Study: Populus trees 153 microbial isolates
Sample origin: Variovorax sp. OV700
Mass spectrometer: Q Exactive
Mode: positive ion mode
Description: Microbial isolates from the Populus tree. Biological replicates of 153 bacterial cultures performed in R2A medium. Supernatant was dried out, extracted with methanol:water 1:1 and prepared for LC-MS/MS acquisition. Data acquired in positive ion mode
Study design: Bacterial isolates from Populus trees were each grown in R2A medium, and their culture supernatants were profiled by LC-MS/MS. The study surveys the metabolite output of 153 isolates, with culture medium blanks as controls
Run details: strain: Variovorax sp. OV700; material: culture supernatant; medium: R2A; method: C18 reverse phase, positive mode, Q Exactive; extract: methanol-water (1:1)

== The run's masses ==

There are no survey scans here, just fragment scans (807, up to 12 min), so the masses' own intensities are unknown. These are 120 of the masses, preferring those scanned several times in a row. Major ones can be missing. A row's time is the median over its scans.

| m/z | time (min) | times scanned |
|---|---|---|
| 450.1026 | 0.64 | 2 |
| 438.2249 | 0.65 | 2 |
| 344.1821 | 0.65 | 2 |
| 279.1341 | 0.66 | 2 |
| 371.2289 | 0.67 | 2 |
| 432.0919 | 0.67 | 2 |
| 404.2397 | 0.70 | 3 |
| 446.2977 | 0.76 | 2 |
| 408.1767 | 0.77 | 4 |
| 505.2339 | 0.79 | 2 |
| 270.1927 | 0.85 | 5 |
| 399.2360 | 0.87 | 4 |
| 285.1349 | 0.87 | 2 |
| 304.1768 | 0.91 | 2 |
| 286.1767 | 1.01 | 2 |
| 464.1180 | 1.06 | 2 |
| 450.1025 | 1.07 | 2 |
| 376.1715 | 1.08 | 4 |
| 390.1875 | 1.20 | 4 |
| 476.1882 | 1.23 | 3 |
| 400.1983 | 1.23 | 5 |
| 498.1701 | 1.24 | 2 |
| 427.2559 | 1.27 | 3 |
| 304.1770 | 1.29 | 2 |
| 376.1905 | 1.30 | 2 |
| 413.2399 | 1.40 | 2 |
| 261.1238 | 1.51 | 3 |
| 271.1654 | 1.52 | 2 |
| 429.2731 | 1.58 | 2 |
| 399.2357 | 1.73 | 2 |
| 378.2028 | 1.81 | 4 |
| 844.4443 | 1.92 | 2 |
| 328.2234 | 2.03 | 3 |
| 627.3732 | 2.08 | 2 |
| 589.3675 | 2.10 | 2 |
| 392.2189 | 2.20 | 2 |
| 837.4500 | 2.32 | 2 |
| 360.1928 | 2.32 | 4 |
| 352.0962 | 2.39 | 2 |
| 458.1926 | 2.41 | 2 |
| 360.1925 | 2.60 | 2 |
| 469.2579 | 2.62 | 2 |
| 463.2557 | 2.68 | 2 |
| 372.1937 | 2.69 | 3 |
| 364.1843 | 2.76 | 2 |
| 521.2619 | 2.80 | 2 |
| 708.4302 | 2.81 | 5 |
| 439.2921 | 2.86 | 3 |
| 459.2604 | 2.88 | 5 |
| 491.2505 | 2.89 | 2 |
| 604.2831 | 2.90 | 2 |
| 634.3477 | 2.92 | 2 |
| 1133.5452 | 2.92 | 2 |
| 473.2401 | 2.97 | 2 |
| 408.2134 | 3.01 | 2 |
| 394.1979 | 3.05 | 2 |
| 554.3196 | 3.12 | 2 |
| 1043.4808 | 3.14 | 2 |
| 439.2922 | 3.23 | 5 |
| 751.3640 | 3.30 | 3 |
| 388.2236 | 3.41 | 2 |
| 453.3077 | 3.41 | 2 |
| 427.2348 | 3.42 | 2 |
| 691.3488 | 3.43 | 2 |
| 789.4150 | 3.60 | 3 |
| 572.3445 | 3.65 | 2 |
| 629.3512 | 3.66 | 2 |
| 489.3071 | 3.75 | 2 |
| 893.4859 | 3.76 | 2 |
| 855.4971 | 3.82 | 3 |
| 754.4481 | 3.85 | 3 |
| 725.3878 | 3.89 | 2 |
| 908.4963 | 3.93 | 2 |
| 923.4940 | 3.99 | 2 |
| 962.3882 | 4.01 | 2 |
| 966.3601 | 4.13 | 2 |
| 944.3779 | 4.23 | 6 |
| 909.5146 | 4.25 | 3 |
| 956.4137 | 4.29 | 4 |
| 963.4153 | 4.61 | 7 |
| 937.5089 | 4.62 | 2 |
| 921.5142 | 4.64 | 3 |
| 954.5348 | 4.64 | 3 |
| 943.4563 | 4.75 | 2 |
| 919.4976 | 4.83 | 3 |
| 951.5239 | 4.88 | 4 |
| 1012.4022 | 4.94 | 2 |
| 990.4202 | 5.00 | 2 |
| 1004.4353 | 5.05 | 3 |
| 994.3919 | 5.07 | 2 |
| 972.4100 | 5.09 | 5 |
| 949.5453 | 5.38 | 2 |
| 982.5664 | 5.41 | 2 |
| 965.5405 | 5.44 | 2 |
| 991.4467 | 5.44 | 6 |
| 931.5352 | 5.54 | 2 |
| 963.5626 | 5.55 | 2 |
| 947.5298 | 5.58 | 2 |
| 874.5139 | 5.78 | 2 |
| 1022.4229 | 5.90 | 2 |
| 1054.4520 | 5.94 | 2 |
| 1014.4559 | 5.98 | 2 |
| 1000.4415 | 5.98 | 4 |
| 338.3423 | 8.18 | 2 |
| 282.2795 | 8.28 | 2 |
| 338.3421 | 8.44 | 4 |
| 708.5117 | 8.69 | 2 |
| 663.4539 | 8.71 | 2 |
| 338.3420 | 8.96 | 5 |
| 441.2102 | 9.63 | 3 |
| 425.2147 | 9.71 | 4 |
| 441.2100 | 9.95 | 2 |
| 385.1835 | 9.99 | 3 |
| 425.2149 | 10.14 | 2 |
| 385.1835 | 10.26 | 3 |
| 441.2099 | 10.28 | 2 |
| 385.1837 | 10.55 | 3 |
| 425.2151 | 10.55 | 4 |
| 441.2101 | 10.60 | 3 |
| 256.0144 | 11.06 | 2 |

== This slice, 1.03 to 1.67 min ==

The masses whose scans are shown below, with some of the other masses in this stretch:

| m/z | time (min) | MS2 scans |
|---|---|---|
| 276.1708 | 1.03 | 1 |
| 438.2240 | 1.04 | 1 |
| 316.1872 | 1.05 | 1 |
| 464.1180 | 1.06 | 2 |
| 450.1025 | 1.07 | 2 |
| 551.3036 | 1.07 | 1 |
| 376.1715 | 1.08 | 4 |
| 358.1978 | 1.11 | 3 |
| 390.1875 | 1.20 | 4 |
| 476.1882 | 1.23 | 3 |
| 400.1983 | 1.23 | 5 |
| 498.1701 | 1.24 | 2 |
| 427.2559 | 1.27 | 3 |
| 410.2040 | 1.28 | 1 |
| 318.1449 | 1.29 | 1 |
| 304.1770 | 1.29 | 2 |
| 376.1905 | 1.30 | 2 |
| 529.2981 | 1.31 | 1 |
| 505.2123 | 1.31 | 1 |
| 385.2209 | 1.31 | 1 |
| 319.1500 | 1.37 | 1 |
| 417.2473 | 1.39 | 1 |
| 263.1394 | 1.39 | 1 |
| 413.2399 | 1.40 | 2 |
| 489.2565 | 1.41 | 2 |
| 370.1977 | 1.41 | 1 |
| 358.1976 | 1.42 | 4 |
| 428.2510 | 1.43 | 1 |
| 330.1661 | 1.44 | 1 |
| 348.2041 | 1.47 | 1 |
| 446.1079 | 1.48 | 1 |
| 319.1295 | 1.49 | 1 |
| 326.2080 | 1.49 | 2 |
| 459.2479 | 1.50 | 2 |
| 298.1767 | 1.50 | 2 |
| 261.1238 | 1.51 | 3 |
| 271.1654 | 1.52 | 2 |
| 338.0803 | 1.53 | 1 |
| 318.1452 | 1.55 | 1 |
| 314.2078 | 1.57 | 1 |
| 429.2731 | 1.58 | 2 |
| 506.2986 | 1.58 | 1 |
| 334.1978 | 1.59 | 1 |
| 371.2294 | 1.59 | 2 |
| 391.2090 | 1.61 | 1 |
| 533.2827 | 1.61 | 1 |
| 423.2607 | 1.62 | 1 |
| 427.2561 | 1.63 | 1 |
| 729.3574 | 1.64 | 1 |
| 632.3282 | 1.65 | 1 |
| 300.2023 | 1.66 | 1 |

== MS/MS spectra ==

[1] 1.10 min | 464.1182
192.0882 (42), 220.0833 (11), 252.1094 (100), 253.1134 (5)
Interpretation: Tentative composition C15H23N5O10P+. Likely class: Purine nucleotides.
Peak assignments: 252.1094 C10H14N5O3+; 220.0833 C9H10N5O2+; 192.0882 C8H10N5O+

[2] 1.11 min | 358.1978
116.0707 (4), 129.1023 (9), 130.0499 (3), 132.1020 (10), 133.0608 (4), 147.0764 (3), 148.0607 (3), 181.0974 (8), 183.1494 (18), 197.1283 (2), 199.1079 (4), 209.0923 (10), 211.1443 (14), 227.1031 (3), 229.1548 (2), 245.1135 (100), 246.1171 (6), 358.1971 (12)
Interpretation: Tentatively Ile-Pro-Glu, CCC(C)C(N)C(=O)N1CCCC1C(=O)NC(CCC(=O)O)C(=O)O or a related isomer (C16H27N3O6, [M+H]+).
Structure candidates for C16H27N3O6 [M+H]+, most likely first: Ile-Pro-Glu, CCC(C)C(N)C(=O)N1CCCC1C(=O)NC(CCC(=O)O)C(=O)O: 0.16; Leu-Pro-Glu, CC(C)CC(N)C(=O)N1CCCC1C(=O)NC(CCC(=O)O)C(=O)O: 0.10; something else: 0.74
Peak assignments: 358.1971 C16H28N3O6+ (precursor); 245.1135 C10H17N2O5+; 211.1443 C11H19N2O2+; 209.0923 C10H13N2O3+; 199.1079 C9H15N2O3+; 183.1494 C10H19N2O+; 181.0974 C9H13N2O2+; 133.0608 C4H9N2O3+; 132.1020 C6H14NO2+; 116.0707 C5H10NO2+

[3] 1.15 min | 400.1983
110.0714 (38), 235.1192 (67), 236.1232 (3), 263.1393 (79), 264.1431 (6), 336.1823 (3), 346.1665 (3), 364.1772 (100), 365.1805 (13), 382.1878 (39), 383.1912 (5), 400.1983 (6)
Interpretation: Tentatively NC(Cc1cnc[nH]1)C(=O)N1CCCC1C(=O)NC(Cc1ccccc1)C(=O)O or a related isomer (C20H25N5O4, [M+H]+). Likely class: Polypeptides.
Peak assignments: 400.1983 C20H26N5O4+ (precursor); 382.1878 C20H24N5O3+ loss of H2O; 364.1772 C20H22N5O2+ loss of 2 H2O; 263.1393 C14H19N2O3+; 235.1192 C11H15N4O2+; 110.0714 C5H8N3+

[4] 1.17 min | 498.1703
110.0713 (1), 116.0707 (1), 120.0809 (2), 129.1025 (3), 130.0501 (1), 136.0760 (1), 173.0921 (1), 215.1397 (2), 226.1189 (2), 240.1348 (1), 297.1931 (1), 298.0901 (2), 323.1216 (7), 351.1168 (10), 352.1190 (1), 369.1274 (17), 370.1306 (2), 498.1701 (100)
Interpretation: Tentatively (anNAM)-Ae, CC(=O)NC1C2OCC(O2)C(O)C1OC(C)C(=O)NC(C)C(=O)NC(CCC(=O)O)C(=O)O or a related isomer (C19H29N3O11, [M+Na]+). Likely class: Carboxylic acids and derivatives. This ion alone may not settle the call.
Peak assignments: 498.1701 C19H29N3NaO11+ (precursor); 369.1274 C14H22N2NaO8+; 351.1168 C14H20N2NaO7+; 323.1216 C13H20N2NaO6+; 298.0901 C11H17NNaO7+; 240.1348 C11H18N3O3+; 226.1189 C10H16N3O3+; 215.1397 C10H19N2O3+; 173.0921 C7H13N2O3+; 136.0760 C8H10NO+; 130.0501 C5H8NO3+; 116.0707 C5H10NO2+; 110.0713 C5H8N3+

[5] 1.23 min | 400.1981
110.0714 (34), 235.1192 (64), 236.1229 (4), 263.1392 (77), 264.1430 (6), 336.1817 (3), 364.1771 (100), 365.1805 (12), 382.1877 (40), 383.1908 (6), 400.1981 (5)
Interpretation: Tentatively NC(Cc1cnc[nH]1)C(=O)N1CCCC1C(=O)NC(Cc1ccccc1)C(=O)O or a related isomer (C20H25N5O4, [M+H]+). Likely class: Polypeptides.
Peak assignments: 400.1981 C20H26N5O4+ (precursor); 382.1877 C20H24N5O3+ loss of H2O; 364.1771 C20H22N5O2+ loss of 2 H2O; 263.1392 C14H19N2O3+; 235.1192 C11H15N4O2+; 110.0714 C5H8N3+

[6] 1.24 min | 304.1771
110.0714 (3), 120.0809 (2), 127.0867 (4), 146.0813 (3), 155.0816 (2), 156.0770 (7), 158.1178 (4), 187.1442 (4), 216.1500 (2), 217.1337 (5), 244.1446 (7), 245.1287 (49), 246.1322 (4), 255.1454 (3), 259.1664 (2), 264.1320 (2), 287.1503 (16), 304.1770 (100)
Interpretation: Tentatively N=C(N)NCCCC1NC(=O)C(Cc2ccccc2)NC1=O or a related isomer (C15H21N5O2, [M+H]+). Likely class: Carboxylic acids and derivatives.
Peak assignments: 304.1770 C15H22N5O2+ (precursor); 287.1503 C15H19N4O2+ loss of NH3; 245.1287 C14H17N2O2+ loss of CH5N3; 244.1446 C14H18N3O+ loss of CH4N2O; 217.1337 C13H17N2O+ loss of C2H5N3O; 187.1442 C9H19N2O2+; 158.1178 C8H16NO2+; 156.0770 C6H10N3O2+; 127.0867 C6H11N2O+; 110.0714 C5H8N3+

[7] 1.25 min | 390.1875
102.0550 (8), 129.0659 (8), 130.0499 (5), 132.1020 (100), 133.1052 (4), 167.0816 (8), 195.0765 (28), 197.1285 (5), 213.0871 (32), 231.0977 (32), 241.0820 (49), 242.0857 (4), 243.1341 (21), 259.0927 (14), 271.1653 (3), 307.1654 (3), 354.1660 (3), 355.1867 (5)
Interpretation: Tentatively Glu-Ile-Glu, CCC(C)C(NC(=O)C(N)CCC(=O)O)C(=O)NC(CCC(=O)O)C(=O)O or a related isomer (C16H27N3O8, [M+H]+).
Peak assignments: 259.0927 C10H15N2O6+; 243.1341 C11H19N2O4+; 241.0820 C10H13N2O5+; 231.0977 C9H15N2O5+; 213.0871 C9H13N2O4+; 197.1285 C10H17N2O2+; 195.0765 C9H11N2O3+; 167.0816 C8H11N2O2+; 132.1020 C6H14NO2+; 130.0499 C5H8NO3+; 129.0659 C5H9N2O2+; 102.0550 C4H8NO2+

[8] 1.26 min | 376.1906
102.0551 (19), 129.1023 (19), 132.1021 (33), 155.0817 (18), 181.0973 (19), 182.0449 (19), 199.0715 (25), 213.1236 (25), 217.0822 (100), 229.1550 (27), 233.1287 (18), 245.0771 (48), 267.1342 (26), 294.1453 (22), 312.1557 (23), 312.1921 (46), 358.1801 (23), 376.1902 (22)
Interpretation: Likely formula C16H29N3O5S ([M+H]+, ion C16H30N3O5S+). This scan alone may not settle the call.
Peak assignments: 376.1902 C16H30N3O5S+ (precursor); 358.1801 C16H28N3O4S+ loss of H2O; 312.1921 C15H26N3O4+ loss of CH4OS; 312.1557 C14H22N3O5+; 294.1453 C14H20N3O4+; 267.1342 C13H19N2O4+; 233.1287 C13H17N2O2+; 229.1550 C11H21N2O3+; 217.0822 C8H13N2O5+; 213.1236 C10H17N2O3+; 199.0715 C8H11N2O4+; 182.0449 C8H8NO4+; 181.0973 C9H13N2O2+; 155.0817 C7H11N2O2+; 132.1021 C6H14NO2+; 102.0551 C4H8NO2+

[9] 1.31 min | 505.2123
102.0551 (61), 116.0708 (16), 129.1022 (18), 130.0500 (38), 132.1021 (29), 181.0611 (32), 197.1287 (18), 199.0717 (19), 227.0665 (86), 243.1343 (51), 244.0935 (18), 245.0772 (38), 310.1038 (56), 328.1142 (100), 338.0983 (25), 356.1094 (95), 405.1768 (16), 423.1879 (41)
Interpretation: Likely formula C20H32N4O11 ([M+H]+, ion C20H33N4O11+). Likely class: Polypeptides.
Peak assignments: 356.1094 C14H18N3O8+; 328.1142 C13H18N3O7+; 310.1038 C13H16N3O6+; 245.0772 C9H13N2O6+; 244.0935 C9H14N3O5+; 243.1343 C11H19N2O4+; 227.0665 C9H11N2O5+; 199.0717 C8H11N2O4+; 197.1287 C10H17N2O2+; 181.0611 C8H9N2O3+; 132.1021 C6H14NO2+; 130.0500 C5H8NO3+; 116.0708 C5H10NO2+; 102.0551 C4H8NO2+

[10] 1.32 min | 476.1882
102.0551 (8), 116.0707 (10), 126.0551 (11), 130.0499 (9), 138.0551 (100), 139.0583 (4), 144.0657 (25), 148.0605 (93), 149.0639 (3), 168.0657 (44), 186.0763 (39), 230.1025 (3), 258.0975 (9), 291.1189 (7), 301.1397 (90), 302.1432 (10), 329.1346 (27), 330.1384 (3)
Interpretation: Comes out with scan 4, and together they fit one molecule, C19H29N3O11, as [M+Na]+ there and [M+H]+ here. Putatively (anNAM)-Ae (C19H29N3O11, [M+H]+): CC(=O)NC1C2OCC(O2)C(O)C1OC(C)C(=O)NC(C)C(=O)NC(CCC(=O)O)C(=O)O. (Organic acids and derivatives > Carboxylic acids and derivatives).
Peak assignments: 329.1346 C14H21N2O7+ from *C(=O)C(C)NC(=O)C(C)OC1C(O)C2COC(O2)C1NC(C)=O; 301.1397 C13H21N2O6+ from *C(C)NC(=O)C(C)OC1C(O)C2COC(O2)C1NC(C)=O; 258.0975 C11H16NO6+ from *C(=O)C(C)OC1C(O)C2COC(O2)C1NC(C)=O; 230.1025 C10H16NO5+ from *C(C)OC1C(O)C2COC(O2)C1NC(C)=O; 186.0763 C8H12NO4+ from *C1C(O)C2COC(O2)C1NC(C)=O; 168.0657 C8H10NO3+; 148.0605 C5H10NO4+ from *NC(CCC(=O)O)C(=O)O; 144.0657 C6H10NO3+; 138.0551 C7H8NO2+; 130.0499 C5H8NO3+; 126.0551 C6H8NO2+; 116.0707 C5H10NO2+; 102.0551 C4H8NO2+

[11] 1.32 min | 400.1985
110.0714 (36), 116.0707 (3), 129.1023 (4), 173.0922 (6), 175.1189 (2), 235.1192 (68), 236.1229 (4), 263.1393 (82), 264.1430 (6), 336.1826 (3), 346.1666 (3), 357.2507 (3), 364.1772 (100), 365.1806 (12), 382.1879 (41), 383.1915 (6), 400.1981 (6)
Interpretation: Tentatively NC(Cc1cnc[nH]1)C(=O)N1CCCC1C(=O)NC(Cc1ccccc1)C(=O)O or a related isomer (C20H25N5O4, [M+H]+). Likely class: Polypeptides.
Peak assignments: 400.1981 C20H26N5O4+ (precursor); 382.1879 C20H24N5O3+ loss of H2O; 364.1772 C20H22N5O2+ loss of 2 H2O; 263.1393 C14H19N2O3+; 235.1192 C11H15N4O2+; 173.0922 C7H13N2O3+; 110.0714 C5H8N3+

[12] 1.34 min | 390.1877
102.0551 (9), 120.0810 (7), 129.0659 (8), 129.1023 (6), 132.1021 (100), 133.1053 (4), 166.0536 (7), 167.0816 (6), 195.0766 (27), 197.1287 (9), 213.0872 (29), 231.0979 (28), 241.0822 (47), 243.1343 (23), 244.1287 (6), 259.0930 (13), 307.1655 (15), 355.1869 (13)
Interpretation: Tentatively Glu-Ile-Glu, CCC(C)C(NC(=O)C(N)CCC(=O)O)C(=O)NC(CCC(=O)O)C(=O)O or a related isomer (C16H27N3O8, [M+H]+).
Peak assignments: 259.0930 C10H15N2O6+; 244.1287 C10H18N3O4+; 243.1343 C11H19N2O4+; 241.0822 C10H13N2O5+; 231.0979 C9H15N2O5+; 213.0872 C9H13N2O4+; 197.1287 C10H17N2O2+; 195.0766 C9H11N2O3+; 167.0816 C8H11N2O2+; 132.1021 C6H14NO2+; 129.0659 C5H9N2O2+; 102.0551 C4H8NO2+

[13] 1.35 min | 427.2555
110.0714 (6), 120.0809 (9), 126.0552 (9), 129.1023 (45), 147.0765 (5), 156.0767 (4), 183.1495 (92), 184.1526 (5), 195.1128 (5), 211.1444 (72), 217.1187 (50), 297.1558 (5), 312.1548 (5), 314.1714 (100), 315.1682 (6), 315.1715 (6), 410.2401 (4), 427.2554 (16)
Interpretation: Likely formula C20H34N4O6 ([M+H]+, ion C20H35N4O6+). Likely class: Polypeptides.
Peak assignments: 427.2554 C20H35N4O6+ (precursor); 315.1715 C18H23N2O3+; 314.1714 C14H24N3O5+; 312.1548 C14H22N3O5+; 297.1558 C13H21N4O4+; 217.1187 C9H17N2O4+; 211.1444 C11H19N2O2+; 195.1128 C10H15N2O2+; 183.1495 C10H19N2O+; 156.0767 C6H10N3O2+; 147.0765 C5H11N2O3+; 126.0552 C6H8NO2+; 110.0714 C5H8N3+

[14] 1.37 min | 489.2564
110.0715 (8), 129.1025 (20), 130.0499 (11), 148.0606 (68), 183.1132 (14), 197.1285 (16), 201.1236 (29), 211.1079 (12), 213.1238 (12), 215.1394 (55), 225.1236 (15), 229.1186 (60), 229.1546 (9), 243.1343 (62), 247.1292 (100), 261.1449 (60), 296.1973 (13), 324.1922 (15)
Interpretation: Likely formula C21H36N4O9 ([M+H]+, ion C21H37N4O9+). Likely class: Polypeptides.
Peak assignments: 324.1922 C16H26N3O4+; 296.1973 C15H26N3O3+; 261.1449 C11H21N2O5+; 247.1292 C10H19N2O5+; 243.1343 C11H19N2O4+; 229.1546 C11H21N2O3+; 229.1186 C10H17N2O4+; 225.1236 C11H17N2O3+; 215.1394 C10H19N2O3+; 213.1238 C10H17N2O3+; 211.1079 C10H15N2O3+; 201.1236 C9H17N2O3+; 197.1285 C10H17N2O2+; 183.1132 C9H15N2O2+; 148.0606 C5H10NO4+; 130.0499 C5H8NO3+; 110.0715 C5H8N3+

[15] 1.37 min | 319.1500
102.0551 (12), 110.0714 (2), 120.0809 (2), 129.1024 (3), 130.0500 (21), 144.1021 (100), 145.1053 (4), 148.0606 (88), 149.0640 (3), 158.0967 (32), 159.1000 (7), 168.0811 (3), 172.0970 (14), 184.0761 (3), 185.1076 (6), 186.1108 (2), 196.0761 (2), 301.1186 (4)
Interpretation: Likely formula C13H22N2O7 ([M+H]+, ion C13H23N2O7+). Likely class: Carboxylic acids and derivatives.
Structure candidates for C13H22N2O7 [M+H]+, most likely first: CC(O)C(=O)NC(C(=O)NC(CCC(=O)O)C(=O)O)C(C)C (in silico): 0.15; something else: 0.85
Peak assignments: 185.1076 C12H13N2+; 172.0970 C8H14NO3+; 158.0967 C11H12N+; 148.0606 C5H10NO4+; 144.1021 C7H14NO2+; 130.0500 C5H8NO3+; 102.0551 C4H8NO2+

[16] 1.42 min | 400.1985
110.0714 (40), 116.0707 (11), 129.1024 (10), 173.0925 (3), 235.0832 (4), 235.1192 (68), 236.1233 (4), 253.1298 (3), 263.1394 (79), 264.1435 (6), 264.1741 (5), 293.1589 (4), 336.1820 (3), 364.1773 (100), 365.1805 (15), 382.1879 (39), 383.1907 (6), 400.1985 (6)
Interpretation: Tentatively NC(Cc1cnc[nH]1)C(=O)N1CCCC1C(=O)NC(Cc1ccccc1)C(=O)O or a related isomer (C20H25N5O4, [M+H]+). Likely class: Polypeptides.
Peak assignments: 400.1985 C20H26N5O4+ (precursor); 382.1879 C20H24N5O3+ loss of H2O; 364.1773 C20H22N5O2+ loss of 2 H2O; 263.1394 C14H19N2O3+; 235.1192 C11H15N4O2+; 235.0832 C10H11N4O3+; 116.0707 C5H10NO2+; 110.0714 C5H8N3+

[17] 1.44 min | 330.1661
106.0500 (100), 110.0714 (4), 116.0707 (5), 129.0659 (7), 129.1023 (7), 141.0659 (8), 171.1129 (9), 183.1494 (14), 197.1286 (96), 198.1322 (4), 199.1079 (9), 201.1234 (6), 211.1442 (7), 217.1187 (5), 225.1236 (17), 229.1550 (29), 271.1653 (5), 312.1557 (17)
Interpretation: Likely formula C14H23N3O6 ([M+H]+, ion C14H24N3O6+).
Peak assignments: 312.1557 C14H22N3O5+ loss of H2O; 271.1653 C13H23N2O4+ loss of CHNO2; 229.1550 C11H21N2O3+; 225.1236 C11H17N2O3+; 217.1187 C9H17N2O4+; 211.1442 C11H19N2O2+; 201.1234 C9H17N2O3+; 199.1079 C9H15N2O3+; 197.1286 C10H17N2O2+; 183.1494 C10H19N2O+; 171.1129 C8H15N2O2+; 141.0659 C6H9N2O2+; 129.0659 C5H9N2O2+; 116.0707 C5H10NO2+; 106.0500 C3H8NO3+

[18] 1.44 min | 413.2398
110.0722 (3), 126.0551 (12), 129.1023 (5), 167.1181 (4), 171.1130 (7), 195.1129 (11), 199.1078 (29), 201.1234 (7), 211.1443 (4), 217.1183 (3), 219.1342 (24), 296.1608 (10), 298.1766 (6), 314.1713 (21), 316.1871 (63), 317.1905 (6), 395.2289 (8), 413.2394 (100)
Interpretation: Likely formula C19H32N4O6 ([M+H]+, ion C19H33N4O6+). Likely class: Polypeptides.
Structure candidates for C19H32N4O6 [M+H]+, most likely first: CC(C)C(NC(=O)C(NC(=O)C1CCCN1C(=O)C1CCCN1)C(C)O)C(=O)O (in silico): 0.20; something else: 0.80
Peak assignments: 413.2394 C19H33N4O6+ (precursor); 395.2289 C19H31N4O5+ loss of H2O; 316.1871 C14H26N3O5+ loss of C5H7NO; 314.1713 C14H24N3O5+ loss of C5H9NO; 298.1766 C14H24N3O4+; 296.1608 C14H22N3O4+; 219.1342 C9H19N2O4+; 217.1183 C9H17N2O4+; 211.1443 C11H19N2O2+; 201.1234 C9H17N2O3+; 199.1078 C9H15N2O3+; 195.1129 C10H15N2O2+; 171.1130 C8H15N2O2+; 167.1181 C9H15N2O+; 126.0551 C6H8NO2+; 110.0722 C5H8N3+

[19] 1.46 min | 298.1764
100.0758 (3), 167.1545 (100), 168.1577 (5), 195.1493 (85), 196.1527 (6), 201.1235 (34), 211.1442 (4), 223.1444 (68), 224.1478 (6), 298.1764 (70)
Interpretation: Tentative composition C14H24N3O4+.
Peak assignments: 298.1764 C14H24N3O4+ (precursor); 223.1444 C12H19N2O2+ loss of C2H5NO2; 201.1235 C9H17N2O3+ loss of C5H7NO; 195.1493 C11H19N2O+; 167.1545 C10H19N2+

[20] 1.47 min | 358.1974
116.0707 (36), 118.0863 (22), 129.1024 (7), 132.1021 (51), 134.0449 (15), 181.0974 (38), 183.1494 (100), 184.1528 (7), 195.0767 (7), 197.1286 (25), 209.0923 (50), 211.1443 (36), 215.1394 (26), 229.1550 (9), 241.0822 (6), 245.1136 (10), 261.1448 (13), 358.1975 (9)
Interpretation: Likely formula C16H27N3O6 ([M+H]+, ion C16H28N3O6+).
Peak assignments: 358.1975 C16H28N3O6+ (precursor); 261.1448 C11H21N2O5+ loss of C5H7NO; 245.1136 C10H17N2O5+; 241.0822 C10H13N2O5+; 229.1550 C11H21N2O3+; 215.1394 C10H19N2O3+; 211.1443 C11H19N2O2+; 209.0923 C10H13N2O3+; 197.1286 C10H17N2O2+; 195.0767 C9H11N2O3+; 183.1494 C10H19N2O+; 181.0974 C9H13N2O2+; 134.0449 C4H8NO4+; 132.1021 C6H14NO2+; 118.0863 C5H12NO2+; 116.0707 C5H10NO2+

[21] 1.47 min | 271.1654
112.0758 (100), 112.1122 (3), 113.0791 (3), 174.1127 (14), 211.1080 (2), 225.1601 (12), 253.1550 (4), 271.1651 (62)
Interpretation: Likely formula C13H22N2O4 ([M+H]+, ion C13H23N2O4+). Likely class: Carboxylic acids and derivatives.
Peak assignments: 271.1651 C13H23N2O4+ (precursor); 253.1550 C13H21N2O3+ loss of H2O; 225.1601 C12H21N2O2+ loss of CH2O2; 174.1127 C8H16NO3+ loss of C5H7NO; 112.0758 C6H10NO+

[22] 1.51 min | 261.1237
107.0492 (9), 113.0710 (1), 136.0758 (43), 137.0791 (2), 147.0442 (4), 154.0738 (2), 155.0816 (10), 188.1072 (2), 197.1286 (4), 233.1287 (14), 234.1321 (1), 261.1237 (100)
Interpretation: C14H16N2O3, [M+H]+: cyclo(tyrosyl-prolyl) or an isomer (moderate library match). N1=C(O)C2CCCN2C(=O)C1Cc1ccc(O)cc1. Class: Organic acids and derivatives / Carboxylic acids and derivatives.
Peak assignments: 261.1237 C14H17N2O3+ (precursor); 233.1287 C13H17N2O2+ loss of CO; 188.1072 C12H14NO+ loss of C2H3NO2; 155.0816 C7H11N2O2+; 147.0442 C9H7O2+; 136.0758 C8H10NO+; 113.0710 C5H9N2O+; 107.0492 C7H7O+

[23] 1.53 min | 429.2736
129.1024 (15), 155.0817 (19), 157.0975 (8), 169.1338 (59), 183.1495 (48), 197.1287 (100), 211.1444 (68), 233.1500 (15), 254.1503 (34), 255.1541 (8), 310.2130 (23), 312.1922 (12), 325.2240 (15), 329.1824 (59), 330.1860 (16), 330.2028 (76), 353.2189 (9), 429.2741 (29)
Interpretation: Small ions: 169.1338 C9H17N2O+, 157.0975 C7H13N2O2+, 155.0817 C7H11N2O2+. Formula: undetermined. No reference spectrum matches.

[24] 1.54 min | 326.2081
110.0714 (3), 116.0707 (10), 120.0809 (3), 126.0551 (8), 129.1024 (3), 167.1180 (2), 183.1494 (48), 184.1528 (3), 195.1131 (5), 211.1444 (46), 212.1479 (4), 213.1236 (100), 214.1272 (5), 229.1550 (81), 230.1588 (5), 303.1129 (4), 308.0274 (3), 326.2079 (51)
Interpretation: Likely formula C16H27N3O4 ([M+H]+, ion C16H28N3O4+). Likely class: Polypeptides.
Structure candidates for C16H27N3O4 [M+H]+, most likely first: Pro-Ile-Pro, CCC(C)C(NC(=O)C1CCCN1)C(=O)N1CCCC1C(=O)O: 0.20; Pro-Pro-Ile, CCC(C)C(NC(=O)C1CCCN1C(=O)C1CCCN1)C(=O)O: 0.11; Pro-Leu-Pro, CC(C)CC(NC(=O)C1CCCN1)C(=O)N1CCCC1C(=O)O: 0.08; Pro-Pro-Leu, CC(C)CC(NC(=O)C1CCCN1C(=O)C1CCCN1)C(=O)O: 0.05; something else: 0.56
Peak assignments: 326.2079 C16H28N3O4+ (precursor); 229.1550 C11H21N2O3+ loss of C5H7NO; 213.1236 C10H17N2O3+; 211.1444 C11H19N2O2+; 195.1131 C10H15N2O2+; 183.1494 C10H19N2O+; 126.0551 C6H8NO2+; 116.0707 C5H10NO2+

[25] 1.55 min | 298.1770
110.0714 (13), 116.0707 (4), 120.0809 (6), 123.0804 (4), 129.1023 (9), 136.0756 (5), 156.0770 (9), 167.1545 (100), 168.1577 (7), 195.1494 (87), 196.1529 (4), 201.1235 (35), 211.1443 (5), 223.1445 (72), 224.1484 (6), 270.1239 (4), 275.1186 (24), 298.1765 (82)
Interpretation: Tentative composition C14H24N3O4+.
Peak assignments: 298.1765 C14H24N3O4+ (precursor); 223.1445 C12H19N2O2+ loss of C2H5NO2; 211.1443 C11H19N2O2+ loss of C3H5NO2; 201.1235 C9H17N2O3+ loss of C5H7NO; 195.1494 C11H19N2O+; 167.1545 C10H19N2+; 156.0770 C6H10N3O2+; 136.0756 C8H10NO+; 123.0804 C8H11O+; 110.0714 C5H8N3+

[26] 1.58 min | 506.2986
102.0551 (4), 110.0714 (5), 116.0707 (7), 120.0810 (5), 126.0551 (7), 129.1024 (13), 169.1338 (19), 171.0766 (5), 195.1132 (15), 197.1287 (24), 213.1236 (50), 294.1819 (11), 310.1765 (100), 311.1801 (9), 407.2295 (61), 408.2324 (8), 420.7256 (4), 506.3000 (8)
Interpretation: Likely formula C25H39N5O6 ([M+H]+, ion C25H40N5O6+). Likely class: Polypeptides.
Structure candidates for C25H39N5O6 [M+H]+, most likely first: CC(C)C(N)C(=O)N1CCCC1C(=O)N1CCCC1C(=O)N1CCCC1C(=O)N1CCCC1C(=O)O (in silico): 0.20; something else: 0.80
Peak assignments: 506.3000 C25H40N5O6+ (precursor); 407.2295 C20H31N4O5+ loss of C5H9NO; 310.1765 C15H24N3O4+; 294.1819 C15H24N3O3+; 213.1236 C10H17N2O3+; 197.1287 C10H17N2O2+; 195.1132 C10H15N2O2+; 171.0766 C7H11N2O3+; 169.1338 C9H17N2O+; 126.0551 C6H8NO2+; 116.0707 C5H10NO2+; 110.0714 C5H8N3+; 102.0551 C4H8NO2+

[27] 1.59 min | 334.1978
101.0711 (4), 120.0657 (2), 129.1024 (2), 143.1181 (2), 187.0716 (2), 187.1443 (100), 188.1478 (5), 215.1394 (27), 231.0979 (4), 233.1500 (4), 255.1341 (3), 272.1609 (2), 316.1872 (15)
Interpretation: Likely formula C14H27N3O6 ([M+H]+, ion C14H28N3O6+). Likely class: Polypeptides.
Structure candidates for C14H27N3O6 [M+H]+, most likely first: Thr-Leu-Thr, CC(C)CC(NC(=O)C(N)C(C)O)C(=O)NC(C(=O)O)C(C)O: 0.19; Thr-Ile-Thr, CCC(C)C(NC(=O)C(N)C(C)O)C(=O)NC(C(=O)O)C(C)O: 0.11; something else: 0.70
Peak assignments: 316.1872 C14H26N3O5+ loss of H2O; 231.0979 C9H15N2O5+; 215.1394 C10H19N2O3+; 187.1443 C9H19N2O2+; 101.0711 C4H9N2O+

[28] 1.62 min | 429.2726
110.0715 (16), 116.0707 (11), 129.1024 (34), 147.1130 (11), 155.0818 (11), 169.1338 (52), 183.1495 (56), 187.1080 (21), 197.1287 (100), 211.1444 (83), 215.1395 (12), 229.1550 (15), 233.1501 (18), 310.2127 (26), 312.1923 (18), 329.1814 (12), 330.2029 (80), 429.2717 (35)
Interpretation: Composition C20H37N4O6+; not identified further. Likely class: Polypeptides.
Peak assignments: 429.2717 C20H37N4O6+ (precursor); 330.2029 C15H28N3O5+ loss of C5H9NO; 329.1814 C14H25N4O5+; 312.1923 C15H26N3O4+; 310.2127 C16H28N3O3+; 233.1501 C10H21N2O4+; 229.1550 C11H21N2O3+; 215.1395 C10H19N2O3+; 211.1444 C11H19N2O2+; 197.1287 C10H17N2O2+; 187.1080 C8H15N2O3+; 183.1495 C10H19N2O+; 169.1338 C9H17N2O+; 155.0818 C7H11N2O2+; 147.1130 C6H15N2O2+; 116.0707 C5H10NO2+; 110.0715 C5H8N3+

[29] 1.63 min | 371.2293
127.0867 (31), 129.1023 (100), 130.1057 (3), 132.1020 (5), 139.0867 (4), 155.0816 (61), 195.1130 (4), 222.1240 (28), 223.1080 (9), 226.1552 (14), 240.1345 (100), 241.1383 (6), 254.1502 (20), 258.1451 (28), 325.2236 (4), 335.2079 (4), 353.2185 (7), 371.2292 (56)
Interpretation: Composition C17H31N4O5+; not identified further. Likely class: Polypeptides.
Peak assignments: 371.2292 C17H31N4O5+ (precursor); 353.2185 C17H29N4O4+ loss of H2O; 258.1451 C11H20N3O4+; 254.1502 C12H20N3O3+; 240.1345 C11H18N3O3+; 226.1552 C11H20N3O2+; 223.1080 C11H15N2O3+; 222.1240 C11H16N3O2+; 155.0816 C7H11N2O2+; 139.0867 C7H11N2O+; 132.1020 C6H14NO2+; 127.0867 C6H11N2O+

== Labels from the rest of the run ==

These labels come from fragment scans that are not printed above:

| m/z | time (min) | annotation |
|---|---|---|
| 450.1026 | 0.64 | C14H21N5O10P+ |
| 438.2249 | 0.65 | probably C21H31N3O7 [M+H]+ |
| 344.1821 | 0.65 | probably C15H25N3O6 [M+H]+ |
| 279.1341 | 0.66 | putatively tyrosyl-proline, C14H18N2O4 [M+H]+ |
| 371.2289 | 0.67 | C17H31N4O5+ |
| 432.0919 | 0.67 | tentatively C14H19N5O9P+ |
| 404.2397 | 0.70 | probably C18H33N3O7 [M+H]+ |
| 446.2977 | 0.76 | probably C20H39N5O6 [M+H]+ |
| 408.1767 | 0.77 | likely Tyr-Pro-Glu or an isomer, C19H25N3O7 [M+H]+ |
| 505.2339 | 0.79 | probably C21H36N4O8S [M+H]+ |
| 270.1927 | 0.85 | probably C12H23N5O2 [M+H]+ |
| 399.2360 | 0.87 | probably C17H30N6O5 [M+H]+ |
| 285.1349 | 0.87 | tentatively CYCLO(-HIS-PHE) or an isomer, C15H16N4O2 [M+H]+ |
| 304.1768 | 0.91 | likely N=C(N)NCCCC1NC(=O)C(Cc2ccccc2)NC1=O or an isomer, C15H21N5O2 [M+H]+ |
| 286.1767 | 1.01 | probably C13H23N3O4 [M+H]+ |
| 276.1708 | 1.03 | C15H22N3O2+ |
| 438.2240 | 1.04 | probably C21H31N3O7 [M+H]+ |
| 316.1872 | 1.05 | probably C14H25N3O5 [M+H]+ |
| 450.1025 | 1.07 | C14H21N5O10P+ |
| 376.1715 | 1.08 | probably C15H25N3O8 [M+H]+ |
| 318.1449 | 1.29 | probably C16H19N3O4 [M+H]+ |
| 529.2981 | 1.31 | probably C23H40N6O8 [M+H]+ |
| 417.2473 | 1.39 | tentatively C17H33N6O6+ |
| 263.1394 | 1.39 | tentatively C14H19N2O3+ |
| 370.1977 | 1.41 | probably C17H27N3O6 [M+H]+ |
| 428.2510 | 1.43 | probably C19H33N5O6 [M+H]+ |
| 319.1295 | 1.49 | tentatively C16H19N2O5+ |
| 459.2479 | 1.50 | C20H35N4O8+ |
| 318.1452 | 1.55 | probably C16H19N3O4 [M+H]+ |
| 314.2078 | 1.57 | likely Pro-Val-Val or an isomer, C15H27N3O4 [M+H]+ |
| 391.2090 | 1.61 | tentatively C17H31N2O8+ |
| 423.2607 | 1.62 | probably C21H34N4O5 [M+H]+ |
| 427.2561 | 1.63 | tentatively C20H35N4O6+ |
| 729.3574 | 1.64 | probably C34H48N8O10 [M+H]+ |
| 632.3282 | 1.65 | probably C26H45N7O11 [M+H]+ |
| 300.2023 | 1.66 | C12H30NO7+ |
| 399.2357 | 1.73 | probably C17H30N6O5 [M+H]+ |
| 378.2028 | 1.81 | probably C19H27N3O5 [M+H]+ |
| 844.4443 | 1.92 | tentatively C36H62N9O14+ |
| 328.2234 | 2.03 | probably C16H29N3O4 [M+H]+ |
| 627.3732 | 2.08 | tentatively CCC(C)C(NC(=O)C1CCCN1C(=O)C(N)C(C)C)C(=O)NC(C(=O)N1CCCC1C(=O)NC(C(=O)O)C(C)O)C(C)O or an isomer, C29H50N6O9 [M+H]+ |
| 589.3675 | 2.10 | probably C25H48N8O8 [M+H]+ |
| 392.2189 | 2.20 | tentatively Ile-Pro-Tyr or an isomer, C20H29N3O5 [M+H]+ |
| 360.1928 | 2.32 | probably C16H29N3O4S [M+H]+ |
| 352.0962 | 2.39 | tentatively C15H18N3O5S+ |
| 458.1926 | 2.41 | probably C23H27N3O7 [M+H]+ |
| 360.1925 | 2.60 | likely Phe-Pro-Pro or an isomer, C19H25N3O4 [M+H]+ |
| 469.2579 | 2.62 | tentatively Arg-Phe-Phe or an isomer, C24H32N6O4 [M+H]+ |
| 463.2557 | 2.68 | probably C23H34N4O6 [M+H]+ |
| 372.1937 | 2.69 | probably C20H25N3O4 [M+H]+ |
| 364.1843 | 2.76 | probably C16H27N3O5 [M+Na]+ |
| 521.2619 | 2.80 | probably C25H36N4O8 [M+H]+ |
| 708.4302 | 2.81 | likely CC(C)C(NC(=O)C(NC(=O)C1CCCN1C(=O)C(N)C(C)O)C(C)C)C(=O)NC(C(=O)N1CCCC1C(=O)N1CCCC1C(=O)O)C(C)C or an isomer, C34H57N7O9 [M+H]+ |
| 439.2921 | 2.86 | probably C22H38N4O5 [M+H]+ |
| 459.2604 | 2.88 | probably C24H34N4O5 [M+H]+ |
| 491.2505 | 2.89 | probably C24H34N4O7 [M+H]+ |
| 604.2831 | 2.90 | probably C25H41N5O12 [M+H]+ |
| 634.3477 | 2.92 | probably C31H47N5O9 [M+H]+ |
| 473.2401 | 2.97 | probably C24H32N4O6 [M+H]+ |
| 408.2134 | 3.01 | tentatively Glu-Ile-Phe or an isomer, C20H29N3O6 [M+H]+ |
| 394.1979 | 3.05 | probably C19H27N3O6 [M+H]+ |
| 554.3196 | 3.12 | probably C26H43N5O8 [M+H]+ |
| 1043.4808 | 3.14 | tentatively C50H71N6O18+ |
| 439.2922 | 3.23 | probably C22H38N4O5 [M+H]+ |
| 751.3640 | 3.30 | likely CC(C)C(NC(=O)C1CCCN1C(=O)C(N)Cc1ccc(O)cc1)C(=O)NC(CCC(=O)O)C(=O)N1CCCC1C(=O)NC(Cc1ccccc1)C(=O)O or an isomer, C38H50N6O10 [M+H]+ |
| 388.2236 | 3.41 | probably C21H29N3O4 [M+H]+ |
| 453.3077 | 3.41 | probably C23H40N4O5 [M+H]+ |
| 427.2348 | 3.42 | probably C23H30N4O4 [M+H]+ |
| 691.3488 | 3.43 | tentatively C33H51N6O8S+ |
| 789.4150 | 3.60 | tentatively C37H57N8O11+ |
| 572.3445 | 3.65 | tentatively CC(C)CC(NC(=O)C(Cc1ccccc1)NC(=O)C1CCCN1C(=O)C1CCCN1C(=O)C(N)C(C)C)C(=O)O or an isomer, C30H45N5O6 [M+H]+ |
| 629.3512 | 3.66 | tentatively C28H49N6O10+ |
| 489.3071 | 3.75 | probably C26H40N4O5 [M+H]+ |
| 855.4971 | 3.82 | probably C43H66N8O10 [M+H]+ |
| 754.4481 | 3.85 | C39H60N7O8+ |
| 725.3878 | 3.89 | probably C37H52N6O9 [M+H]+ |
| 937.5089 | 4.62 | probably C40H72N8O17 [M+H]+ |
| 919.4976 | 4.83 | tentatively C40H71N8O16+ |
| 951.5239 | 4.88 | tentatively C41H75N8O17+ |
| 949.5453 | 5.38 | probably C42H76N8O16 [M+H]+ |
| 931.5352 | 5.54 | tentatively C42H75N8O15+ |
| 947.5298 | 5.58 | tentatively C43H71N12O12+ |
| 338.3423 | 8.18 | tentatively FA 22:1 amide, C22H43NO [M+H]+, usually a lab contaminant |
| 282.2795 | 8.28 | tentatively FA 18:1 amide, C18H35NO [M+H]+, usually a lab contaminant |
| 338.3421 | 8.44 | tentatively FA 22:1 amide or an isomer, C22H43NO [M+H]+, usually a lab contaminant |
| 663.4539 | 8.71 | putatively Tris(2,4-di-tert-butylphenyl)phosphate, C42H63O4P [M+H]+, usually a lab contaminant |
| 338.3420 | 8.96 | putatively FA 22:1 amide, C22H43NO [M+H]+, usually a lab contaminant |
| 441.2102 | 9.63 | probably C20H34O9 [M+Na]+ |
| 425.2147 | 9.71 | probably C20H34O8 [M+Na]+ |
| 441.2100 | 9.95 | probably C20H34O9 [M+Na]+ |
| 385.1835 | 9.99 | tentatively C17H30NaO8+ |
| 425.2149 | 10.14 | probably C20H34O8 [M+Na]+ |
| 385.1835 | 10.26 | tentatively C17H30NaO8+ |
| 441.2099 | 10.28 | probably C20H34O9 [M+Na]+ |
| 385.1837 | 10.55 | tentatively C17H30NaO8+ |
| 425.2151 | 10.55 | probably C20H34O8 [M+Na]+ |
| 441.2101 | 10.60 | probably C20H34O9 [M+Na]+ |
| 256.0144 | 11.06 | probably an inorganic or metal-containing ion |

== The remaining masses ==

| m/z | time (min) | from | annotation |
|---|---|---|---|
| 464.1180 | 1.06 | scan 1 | tentatively C15H23N5O10P+ |
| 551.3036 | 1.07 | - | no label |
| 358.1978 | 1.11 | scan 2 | tentatively Ile-Pro-Glu or an isomer, C16H27N3O6 [M+H]+ |
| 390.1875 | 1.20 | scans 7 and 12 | tentatively Glu-Ile-Glu or an isomer, C16H27N3O8 [M+H]+ |
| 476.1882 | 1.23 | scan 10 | putatively (anNAM)-Ae, C19H29N3O11 [M+H]+ |
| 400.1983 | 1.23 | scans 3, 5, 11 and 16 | tentatively NC(Cc1cnc[nH]1)C(=O)N1CCCC1C(=O)NC(Cc1ccccc1)C(=O)O or an isomer, C20H25N5O4 [M+H]+ |
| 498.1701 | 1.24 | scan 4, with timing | probably [M+Na]+ of the molecule that gives 476.1882 (putatively (anNAM)-Ae) |
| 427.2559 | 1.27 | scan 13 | probably C20H34N4O6 [M+H]+ |
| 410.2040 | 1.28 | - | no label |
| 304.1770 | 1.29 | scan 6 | tentatively N=C(N)NCCCC1NC(=O)C(Cc2ccccc2)NC1=O or an isomer, C15H21N5O2 [M+H]+ |
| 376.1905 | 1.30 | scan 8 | probably C16H29N3O5S [M+H]+ |
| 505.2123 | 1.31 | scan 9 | probably C20H32N4O11 [M+H]+ |
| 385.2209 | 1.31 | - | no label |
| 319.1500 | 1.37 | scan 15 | probably C13H22N2O7 [M+H]+ |
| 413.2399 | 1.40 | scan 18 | probably C19H32N4O6 [M+H]+ |
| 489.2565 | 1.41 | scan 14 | probably C21H36N4O9 [M+H]+ |
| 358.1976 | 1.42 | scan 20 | probably C16H27N3O6 [M+H]+ |
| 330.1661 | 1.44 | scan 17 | probably C14H23N3O6 [M+H]+ |
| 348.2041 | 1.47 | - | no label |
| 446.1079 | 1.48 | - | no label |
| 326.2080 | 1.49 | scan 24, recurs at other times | probably C16H27N3O4 [M+H]+ (perhaps background, or a peak's tail) |
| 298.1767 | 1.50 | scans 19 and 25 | tentatively C14H24N3O4+ |
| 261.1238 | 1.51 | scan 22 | tentatively cyclo(tyrosyl-prolyl) or an isomer, C14H16N2O3 [M+H]+ |
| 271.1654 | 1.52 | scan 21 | probably C13H22N2O4 [M+H]+ |
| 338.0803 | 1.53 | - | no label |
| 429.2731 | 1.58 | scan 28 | C20H37N4O6+ |
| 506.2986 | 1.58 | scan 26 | probably C25H39N5O6 [M+H]+ |
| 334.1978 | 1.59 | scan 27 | probably C14H27N3O6 [M+H]+ |
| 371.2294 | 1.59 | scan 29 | C17H31N4O5+ |
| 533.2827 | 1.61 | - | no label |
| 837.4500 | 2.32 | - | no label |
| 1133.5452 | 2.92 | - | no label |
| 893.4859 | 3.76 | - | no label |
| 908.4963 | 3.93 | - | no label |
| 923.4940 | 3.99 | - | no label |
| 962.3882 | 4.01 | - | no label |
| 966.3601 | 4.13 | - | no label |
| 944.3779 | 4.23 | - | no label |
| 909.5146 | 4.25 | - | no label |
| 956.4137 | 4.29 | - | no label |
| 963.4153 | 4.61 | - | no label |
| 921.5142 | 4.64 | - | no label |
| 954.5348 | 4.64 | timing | probably [M+NH4]+ of the molecule that gives 937.5089 (C40H72N8O17) |
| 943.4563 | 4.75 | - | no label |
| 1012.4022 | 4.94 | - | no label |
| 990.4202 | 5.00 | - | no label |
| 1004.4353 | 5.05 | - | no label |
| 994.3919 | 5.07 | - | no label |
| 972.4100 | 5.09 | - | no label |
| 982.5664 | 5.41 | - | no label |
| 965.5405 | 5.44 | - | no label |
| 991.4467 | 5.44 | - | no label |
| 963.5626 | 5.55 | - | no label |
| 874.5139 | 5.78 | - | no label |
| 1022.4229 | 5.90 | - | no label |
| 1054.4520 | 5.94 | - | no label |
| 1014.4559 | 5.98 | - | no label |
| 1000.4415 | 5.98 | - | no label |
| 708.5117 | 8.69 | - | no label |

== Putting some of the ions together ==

- At 1.23 min, 2 masses probably come from one molecule, putatively (anNAM)-Ae (C19H29N3O11): 476.1882 [M+H]+ and 498.1701 [M+Na]+.
- At 4.62 min, 2 masses probably come from one molecule, C40H72N8O17: 937.5089 [M+H]+ and 954.5348 [M+NH4]+.